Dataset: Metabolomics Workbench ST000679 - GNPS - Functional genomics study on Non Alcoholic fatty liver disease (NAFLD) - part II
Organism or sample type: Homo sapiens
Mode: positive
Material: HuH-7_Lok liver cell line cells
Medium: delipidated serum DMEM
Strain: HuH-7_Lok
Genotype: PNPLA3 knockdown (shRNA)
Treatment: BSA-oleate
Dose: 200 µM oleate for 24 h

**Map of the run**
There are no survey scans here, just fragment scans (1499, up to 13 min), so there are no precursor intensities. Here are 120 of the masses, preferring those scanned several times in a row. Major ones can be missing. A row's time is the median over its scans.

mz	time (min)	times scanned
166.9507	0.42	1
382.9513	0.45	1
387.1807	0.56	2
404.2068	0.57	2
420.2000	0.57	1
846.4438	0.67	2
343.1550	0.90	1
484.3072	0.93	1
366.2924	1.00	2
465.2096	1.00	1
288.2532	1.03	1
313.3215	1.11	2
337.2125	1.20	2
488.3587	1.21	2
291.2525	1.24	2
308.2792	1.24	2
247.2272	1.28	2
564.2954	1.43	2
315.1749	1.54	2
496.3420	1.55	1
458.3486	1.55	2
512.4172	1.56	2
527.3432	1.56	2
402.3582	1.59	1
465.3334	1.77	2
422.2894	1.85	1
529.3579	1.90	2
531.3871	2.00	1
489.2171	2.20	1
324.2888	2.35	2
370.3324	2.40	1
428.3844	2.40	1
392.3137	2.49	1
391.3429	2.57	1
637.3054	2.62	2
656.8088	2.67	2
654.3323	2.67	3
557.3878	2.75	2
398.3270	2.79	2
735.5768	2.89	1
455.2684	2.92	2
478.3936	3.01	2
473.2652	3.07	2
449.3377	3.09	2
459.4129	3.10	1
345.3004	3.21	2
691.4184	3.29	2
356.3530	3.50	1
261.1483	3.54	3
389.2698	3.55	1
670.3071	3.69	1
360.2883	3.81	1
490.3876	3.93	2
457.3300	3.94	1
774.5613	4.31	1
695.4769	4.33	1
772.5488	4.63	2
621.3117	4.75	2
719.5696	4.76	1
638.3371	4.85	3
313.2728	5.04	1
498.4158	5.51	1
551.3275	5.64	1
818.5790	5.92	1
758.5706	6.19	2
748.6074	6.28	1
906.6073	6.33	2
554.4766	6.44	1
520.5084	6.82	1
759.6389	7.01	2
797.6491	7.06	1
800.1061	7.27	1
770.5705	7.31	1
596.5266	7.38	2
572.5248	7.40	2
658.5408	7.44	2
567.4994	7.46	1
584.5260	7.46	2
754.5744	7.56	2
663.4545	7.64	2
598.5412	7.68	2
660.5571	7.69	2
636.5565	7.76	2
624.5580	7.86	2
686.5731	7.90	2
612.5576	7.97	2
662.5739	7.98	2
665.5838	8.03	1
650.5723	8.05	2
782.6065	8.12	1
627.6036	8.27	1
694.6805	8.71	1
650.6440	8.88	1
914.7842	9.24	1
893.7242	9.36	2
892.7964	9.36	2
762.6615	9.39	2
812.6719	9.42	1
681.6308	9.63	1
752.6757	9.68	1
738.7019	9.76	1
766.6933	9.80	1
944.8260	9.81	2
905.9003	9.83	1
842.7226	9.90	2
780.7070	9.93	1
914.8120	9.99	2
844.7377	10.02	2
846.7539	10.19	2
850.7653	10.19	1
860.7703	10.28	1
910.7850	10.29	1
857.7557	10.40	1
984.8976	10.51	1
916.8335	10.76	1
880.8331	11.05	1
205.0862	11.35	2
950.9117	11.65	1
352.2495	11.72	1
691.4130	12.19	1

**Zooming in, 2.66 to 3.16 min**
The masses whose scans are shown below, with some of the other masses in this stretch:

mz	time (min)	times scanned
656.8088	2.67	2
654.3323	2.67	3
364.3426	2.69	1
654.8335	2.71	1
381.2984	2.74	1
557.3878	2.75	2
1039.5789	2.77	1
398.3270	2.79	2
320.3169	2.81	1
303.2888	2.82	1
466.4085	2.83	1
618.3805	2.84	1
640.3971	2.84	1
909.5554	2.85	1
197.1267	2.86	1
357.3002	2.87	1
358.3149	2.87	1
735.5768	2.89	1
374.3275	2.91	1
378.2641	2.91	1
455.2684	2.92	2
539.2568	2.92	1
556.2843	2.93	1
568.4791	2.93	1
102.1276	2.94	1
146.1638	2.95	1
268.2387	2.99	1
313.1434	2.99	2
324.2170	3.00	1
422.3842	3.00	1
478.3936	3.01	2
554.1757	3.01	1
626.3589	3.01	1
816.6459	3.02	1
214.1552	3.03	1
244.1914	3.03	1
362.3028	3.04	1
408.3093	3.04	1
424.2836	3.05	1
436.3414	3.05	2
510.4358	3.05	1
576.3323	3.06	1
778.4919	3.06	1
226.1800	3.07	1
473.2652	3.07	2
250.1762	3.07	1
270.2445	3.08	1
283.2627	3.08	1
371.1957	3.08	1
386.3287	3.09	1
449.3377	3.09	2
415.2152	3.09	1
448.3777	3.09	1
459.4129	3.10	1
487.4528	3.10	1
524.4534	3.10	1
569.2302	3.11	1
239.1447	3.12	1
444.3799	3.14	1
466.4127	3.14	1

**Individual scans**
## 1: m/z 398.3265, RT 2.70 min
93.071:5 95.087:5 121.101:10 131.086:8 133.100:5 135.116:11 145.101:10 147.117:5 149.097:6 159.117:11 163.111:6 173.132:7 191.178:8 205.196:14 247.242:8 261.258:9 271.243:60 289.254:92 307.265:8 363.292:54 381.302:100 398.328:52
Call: The ion is C23H44NO4+. Confidence 1.00.
Fragment ions:
- 121.101 = C9H13+
- 131.086 = C10H11+
- 135.116 = C10H15+
- 145.101 = C11H13+
- 147.117 = C11H15+
- 149.097 = C10H13O+
- 159.117 = C12H15+
- 163.111 = C11H15O+
- 173.132 = C13H17+
- 205.196 = C15H25+
- 247.242 = C18H31+
- 261.258 = C19H33+
- 271.243 = C20H31+
- 289.254 = C20H33O+
- 307.265 = C20H35O2+
- 363.292 = C23H39O3+
- 381.302 = C23H41O4+
- 398.328 = C23H44NO4+ (precursor)

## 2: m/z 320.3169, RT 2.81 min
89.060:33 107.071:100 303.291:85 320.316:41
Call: [M+NH4]+ of C18H38O3; a weak lead is 2-(2-tetradecoxyethoxy)ethanol, CCCCCCCCCCCCCCOCCOCCO or something close to it. Confidence 0.62.
Fragment ions:
- 107.071 = C4H11O3+
- 303.291 = C18H39O3+
- 320.316 = C18H42NO3+ (precursor)

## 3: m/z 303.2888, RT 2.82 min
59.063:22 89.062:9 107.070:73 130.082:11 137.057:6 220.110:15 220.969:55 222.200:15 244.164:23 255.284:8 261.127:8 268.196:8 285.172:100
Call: Comes out with scan 2, and the two masses fit one molecule, C18H38O3, as [M+NH4]+ there and [M+H]+ here. The ion is then C18H39O3+.

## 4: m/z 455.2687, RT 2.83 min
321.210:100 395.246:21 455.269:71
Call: Precursor loses C2H4O2 to 395.246. Candidate ion formulas, none certain: C21H45O6P2+, score 0.11. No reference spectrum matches.

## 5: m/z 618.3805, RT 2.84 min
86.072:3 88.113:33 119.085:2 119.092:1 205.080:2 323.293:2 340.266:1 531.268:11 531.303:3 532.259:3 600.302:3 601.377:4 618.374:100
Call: Low-mass fragments fit 119.085 C9H11+, 88.113 C5H14N+. No formula scored well. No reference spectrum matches.

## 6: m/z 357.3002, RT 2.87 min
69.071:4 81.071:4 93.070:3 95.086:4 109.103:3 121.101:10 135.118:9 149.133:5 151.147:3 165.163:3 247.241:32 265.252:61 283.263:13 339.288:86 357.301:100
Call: MG 18:1, C21H40O4, [M+H]+ (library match). The chain is known only by its carbons and double bonds.
Fragment ions:
- 93.070 = C7H9+
- 95.086 = C7H11+
- 121.101 = C9H13+
- 135.118 = C10H15+
- 149.133 = C11H17+
- 247.241 = C18H31+
- 265.252 = C18H33O+
- 283.263 = C18H35O2+
- 339.288 = C21H39O3+
- 357.301 = C21H41O4+ (precursor)

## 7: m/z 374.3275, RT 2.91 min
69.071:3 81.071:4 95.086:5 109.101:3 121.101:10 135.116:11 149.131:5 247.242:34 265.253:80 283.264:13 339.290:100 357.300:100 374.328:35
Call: Appears at about the same time as scan 6, and the two masses fit one molecule, C21H40O4, as [M+H]+ there and [M+NH4]+ here. [M+NH4]+ of MG 18:1, C21H40O4. Confidence 0.91.
Fragment ions:
- 95.086 = C7H11+
- 121.101 = C9H13+
- 135.116 = C10H15+
- 247.242 = C18H31+
- 265.253 = C18H33O+
- 283.264 = C18H35O2+
- 339.290 = C21H39O3+
- 357.300 = C21H41O4+
- 374.328 = C21H44NO4+ (precursor)

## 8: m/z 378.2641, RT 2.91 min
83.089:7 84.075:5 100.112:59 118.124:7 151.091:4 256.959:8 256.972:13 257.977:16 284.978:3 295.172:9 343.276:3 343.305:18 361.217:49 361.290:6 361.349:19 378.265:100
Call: Ion formula probably C22H36NO4+.

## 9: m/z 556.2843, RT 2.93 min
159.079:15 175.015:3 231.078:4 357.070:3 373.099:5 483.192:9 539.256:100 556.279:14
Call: Precursor loses NH3 to 539.256. No formula scored well. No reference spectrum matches.

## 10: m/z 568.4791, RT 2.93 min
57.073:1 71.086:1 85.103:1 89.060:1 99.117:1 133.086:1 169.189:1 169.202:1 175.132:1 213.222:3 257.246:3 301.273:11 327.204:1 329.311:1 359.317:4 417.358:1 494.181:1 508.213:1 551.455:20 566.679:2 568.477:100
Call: Precursor loses NH3 to 551.455. Low-mass fragments fit 89.060 C4H9O2+. No formula scored well. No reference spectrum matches.

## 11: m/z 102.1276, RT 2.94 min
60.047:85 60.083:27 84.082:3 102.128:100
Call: Ion formula probably C6H16N+.

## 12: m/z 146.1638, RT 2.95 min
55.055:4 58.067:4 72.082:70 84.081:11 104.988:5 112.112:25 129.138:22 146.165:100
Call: Precursor loses NH3 to 129.138. Low-mass fragments fit 129.138 C7H17N2+. No formula scored well. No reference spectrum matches.

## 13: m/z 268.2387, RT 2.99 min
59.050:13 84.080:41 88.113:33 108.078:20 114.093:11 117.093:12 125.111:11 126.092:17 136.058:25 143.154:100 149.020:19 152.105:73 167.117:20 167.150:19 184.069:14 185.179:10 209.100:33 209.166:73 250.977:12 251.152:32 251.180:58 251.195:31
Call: Precursor loses C3H9N to 209.166. Low-mass fragments fit 143.154 C8H19N2+, 126.092 C7H12NO+, 88.113 C5H14N+, 84.080 C5H10N+. Commonly read as 84.080 (lysine or pipecolate immonium), though other structures fit. No formula scored well. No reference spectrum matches.

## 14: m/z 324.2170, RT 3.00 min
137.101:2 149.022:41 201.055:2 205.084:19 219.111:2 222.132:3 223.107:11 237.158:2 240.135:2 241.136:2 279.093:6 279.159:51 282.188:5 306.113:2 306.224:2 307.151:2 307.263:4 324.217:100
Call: Ion formula probably C18H30NO4+. This scan alone may not settle the call.

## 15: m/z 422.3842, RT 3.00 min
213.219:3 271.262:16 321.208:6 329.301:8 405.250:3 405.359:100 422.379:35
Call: Ion C23H52NO5+, likely [M+NH4]+ of C23H48O5; structure open. This scan alone may not settle the call. Confidence 0.84.
Fragment ions:
- 405.359 = C23H49O5+
Chance of each structure for C23H48O5 [M+NH4]+:
- 2-[2-[2-(2-pentadecoxyethoxy)ethoxy]ethoxy]ethanol, CCCCCCCCCCCCCCCOCCOCCOCCOCCO 0.43
- none of these 0.57

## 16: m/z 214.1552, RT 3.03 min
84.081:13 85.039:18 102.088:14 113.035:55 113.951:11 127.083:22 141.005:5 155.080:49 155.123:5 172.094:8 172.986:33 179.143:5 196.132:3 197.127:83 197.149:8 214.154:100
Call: Low-mass fragments fit 85.039 C3H5N2O+, 84.081 C5H10N+. Commonly read as 84.081 (lysine or pipecolate immonium), though other structures fit. No formula scored well. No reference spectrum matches.

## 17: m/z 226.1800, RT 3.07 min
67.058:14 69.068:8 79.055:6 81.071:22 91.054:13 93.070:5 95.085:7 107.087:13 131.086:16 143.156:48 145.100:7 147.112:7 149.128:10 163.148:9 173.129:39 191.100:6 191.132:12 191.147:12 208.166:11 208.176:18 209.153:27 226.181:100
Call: The ion is C13H24NO2+. This scan alone may not settle the call.

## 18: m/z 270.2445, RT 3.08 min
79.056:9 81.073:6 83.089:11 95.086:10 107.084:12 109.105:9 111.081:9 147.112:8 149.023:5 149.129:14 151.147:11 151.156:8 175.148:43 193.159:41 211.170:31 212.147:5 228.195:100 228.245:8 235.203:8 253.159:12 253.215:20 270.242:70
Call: The ion is C16H32NO2+. Confidence 0.98.
Fragment ions:
- 95.086 = C7H11+
- 111.081 = C7H11O+
- 151.147 = C11H19+
- 175.148 = C13H19+
- 193.159 = C13H21O+
- 211.170 = C13H23O2+
- 228.195 = C13H26NO2+
- 270.242 = C16H32NO2+ (precursor)

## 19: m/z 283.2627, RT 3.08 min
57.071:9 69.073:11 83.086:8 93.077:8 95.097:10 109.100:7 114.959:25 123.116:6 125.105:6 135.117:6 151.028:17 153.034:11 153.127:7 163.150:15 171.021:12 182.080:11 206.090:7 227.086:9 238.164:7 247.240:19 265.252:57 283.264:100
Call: The ion is C18H35O2+.

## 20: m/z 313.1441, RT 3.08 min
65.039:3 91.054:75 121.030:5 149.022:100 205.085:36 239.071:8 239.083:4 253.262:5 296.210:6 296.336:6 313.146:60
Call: The ion is C19H21O4+. This scan alone may not settle the call. Confidence 0.98.
Fragment ions:
- 91.054 = C7H7+
- 205.085 = C12H13O3+
- 239.071 = C15H11O3+
- 313.146 = C19H21O4+ (precursor)

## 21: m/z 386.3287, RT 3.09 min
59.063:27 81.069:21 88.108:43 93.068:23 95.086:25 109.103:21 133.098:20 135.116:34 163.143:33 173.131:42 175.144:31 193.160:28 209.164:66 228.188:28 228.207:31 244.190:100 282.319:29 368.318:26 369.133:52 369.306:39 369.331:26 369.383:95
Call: Ion formula probably C22H44NO4+. This scan alone may not settle the call.

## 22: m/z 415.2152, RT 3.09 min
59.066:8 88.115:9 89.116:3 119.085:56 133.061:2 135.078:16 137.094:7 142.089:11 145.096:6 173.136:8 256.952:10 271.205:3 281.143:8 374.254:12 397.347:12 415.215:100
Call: Low-mass fragments fit 145.096 C6H13N2O2+, 119.085 C9H11+. No formula scored well. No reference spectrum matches.

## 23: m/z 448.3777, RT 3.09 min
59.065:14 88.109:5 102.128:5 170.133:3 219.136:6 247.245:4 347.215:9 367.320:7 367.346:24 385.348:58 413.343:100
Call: Precursor loses H2O + NH3 to 413.343. Candidate ion formulas, none certain: C28H50NO3+, score 0.67. The first would be C28H49NO3 as [M+H]+. Assuming C28H50NO3+: assigned product ions: 413.343 C28H45O2+, 385.348 C27H45O+, 367.320 C23H43O3+, 102.128 C6H16N+. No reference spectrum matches.

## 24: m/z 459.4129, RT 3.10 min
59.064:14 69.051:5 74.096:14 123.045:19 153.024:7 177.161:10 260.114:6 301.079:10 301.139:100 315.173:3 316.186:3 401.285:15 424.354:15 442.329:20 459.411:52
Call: Low-mass fragments fit 123.045 C7H7O2+, 74.096 C4H12N+. No formula scored well. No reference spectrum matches.

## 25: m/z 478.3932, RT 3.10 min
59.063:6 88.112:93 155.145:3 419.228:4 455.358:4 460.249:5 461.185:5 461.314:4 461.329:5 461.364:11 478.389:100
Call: Low-mass fragments fit 88.112 C5H14N+. Candidate ion formulas, none certain: C26H56NO4S+, score 0.23. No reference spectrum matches.

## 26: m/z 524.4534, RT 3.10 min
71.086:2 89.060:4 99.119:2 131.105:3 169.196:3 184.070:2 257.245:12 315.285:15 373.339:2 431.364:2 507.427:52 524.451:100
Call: Precursor loses NH3 to 507.427. Low-mass fragments fit 169.196 C12H25+, 89.060 C4H9O2+. No formula scored well. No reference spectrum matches.

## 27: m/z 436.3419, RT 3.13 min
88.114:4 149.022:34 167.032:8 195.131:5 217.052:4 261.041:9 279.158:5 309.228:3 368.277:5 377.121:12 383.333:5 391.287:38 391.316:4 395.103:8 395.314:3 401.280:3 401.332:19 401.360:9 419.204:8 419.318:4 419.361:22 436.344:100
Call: Ion formula probably C26H46NO4+.

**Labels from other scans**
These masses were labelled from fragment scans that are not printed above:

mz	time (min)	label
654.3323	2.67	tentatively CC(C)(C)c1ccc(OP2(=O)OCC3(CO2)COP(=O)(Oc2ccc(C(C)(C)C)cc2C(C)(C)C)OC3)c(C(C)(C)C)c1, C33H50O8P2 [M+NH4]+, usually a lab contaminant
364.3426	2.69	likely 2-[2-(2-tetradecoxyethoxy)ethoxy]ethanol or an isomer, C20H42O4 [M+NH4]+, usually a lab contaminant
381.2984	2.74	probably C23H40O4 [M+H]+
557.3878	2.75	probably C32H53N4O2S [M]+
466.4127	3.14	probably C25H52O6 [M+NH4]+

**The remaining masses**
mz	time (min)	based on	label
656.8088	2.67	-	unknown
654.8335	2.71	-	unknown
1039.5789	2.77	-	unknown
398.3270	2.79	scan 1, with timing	probably [M+NH4]+ of the molecule that gives 381.2984 (C23H40O4)
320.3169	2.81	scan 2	tentatively 2-(2-tetradecoxyethoxy)ethanol or an isomer, C18H38O3 [M+NH4]+, usually a lab contaminant
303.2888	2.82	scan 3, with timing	probably [M+H]+ of the molecule that gives 320.3169 (tentatively 2-(2-tetradecoxyethoxy)ethanol or an isomer), usually a lab contaminant
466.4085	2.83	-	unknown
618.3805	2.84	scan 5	unknown
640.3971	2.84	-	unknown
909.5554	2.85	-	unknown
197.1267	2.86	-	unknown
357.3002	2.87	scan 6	putatively MG 18:1, C21H40O4 [M+H]+
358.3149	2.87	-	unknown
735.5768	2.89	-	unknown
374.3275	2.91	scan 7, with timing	probably [M+NH4]+ of the molecule that gives 357.3002 (putatively MG 18:1)
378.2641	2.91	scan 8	tentatively C22H36NO4+
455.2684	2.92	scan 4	unknown
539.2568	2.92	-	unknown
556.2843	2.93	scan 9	unknown
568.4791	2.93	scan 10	unknown
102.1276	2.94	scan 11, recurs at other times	tentatively C6H16N+ (perhaps background, or a peak's tail)
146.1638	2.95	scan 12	unknown
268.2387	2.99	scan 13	unknown
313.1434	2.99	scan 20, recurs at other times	probably C19H21O4+ (perhaps background, or a peak's tail)
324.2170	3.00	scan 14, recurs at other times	tentatively C18H30NO4+ (perhaps background, or a peak's tail)
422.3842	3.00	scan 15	probably C23H48O5 [M+NH4]+
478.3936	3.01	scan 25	unknown
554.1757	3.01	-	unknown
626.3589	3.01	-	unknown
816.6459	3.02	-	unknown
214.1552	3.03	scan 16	unknown
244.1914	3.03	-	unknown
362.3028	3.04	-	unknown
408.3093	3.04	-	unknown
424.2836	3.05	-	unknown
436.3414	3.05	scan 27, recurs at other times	tentatively C26H46NO4+ (perhaps background, or a peak's tail)
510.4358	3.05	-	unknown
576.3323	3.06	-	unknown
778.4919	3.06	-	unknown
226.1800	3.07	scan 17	probably C13H24NO2+
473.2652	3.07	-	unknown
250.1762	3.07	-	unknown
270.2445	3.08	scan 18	C16H32NO2+
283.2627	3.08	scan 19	probably C18H35O2+
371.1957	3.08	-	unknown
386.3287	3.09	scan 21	tentatively C22H44NO4+
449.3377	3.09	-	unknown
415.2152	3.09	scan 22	unknown
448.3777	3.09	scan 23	unknown
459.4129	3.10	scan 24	unknown
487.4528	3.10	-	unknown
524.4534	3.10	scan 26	unknown
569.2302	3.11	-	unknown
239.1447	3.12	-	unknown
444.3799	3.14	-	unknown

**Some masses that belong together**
- At 2.74 min, 2 masses probably come from one molecule, C23H40O4: 381.2984 [M+H]+ and 398.3270 [M+NH4]+.
- At 2.81 min, 2 masses probably come from one molecule, tentatively 2-(2-tetradecoxyethoxy)ethanol or an isomer (C18H38O3), usually a lab contaminant: 320.3169 [M+NH4]+ and 303.2888 [M+H]+.
- At 2.87 min, 2 masses probably come from one molecule, putatively MG 18:1 (C21H40O4): 357.3002 [M+H]+ and 374.3275 [M+NH4]+.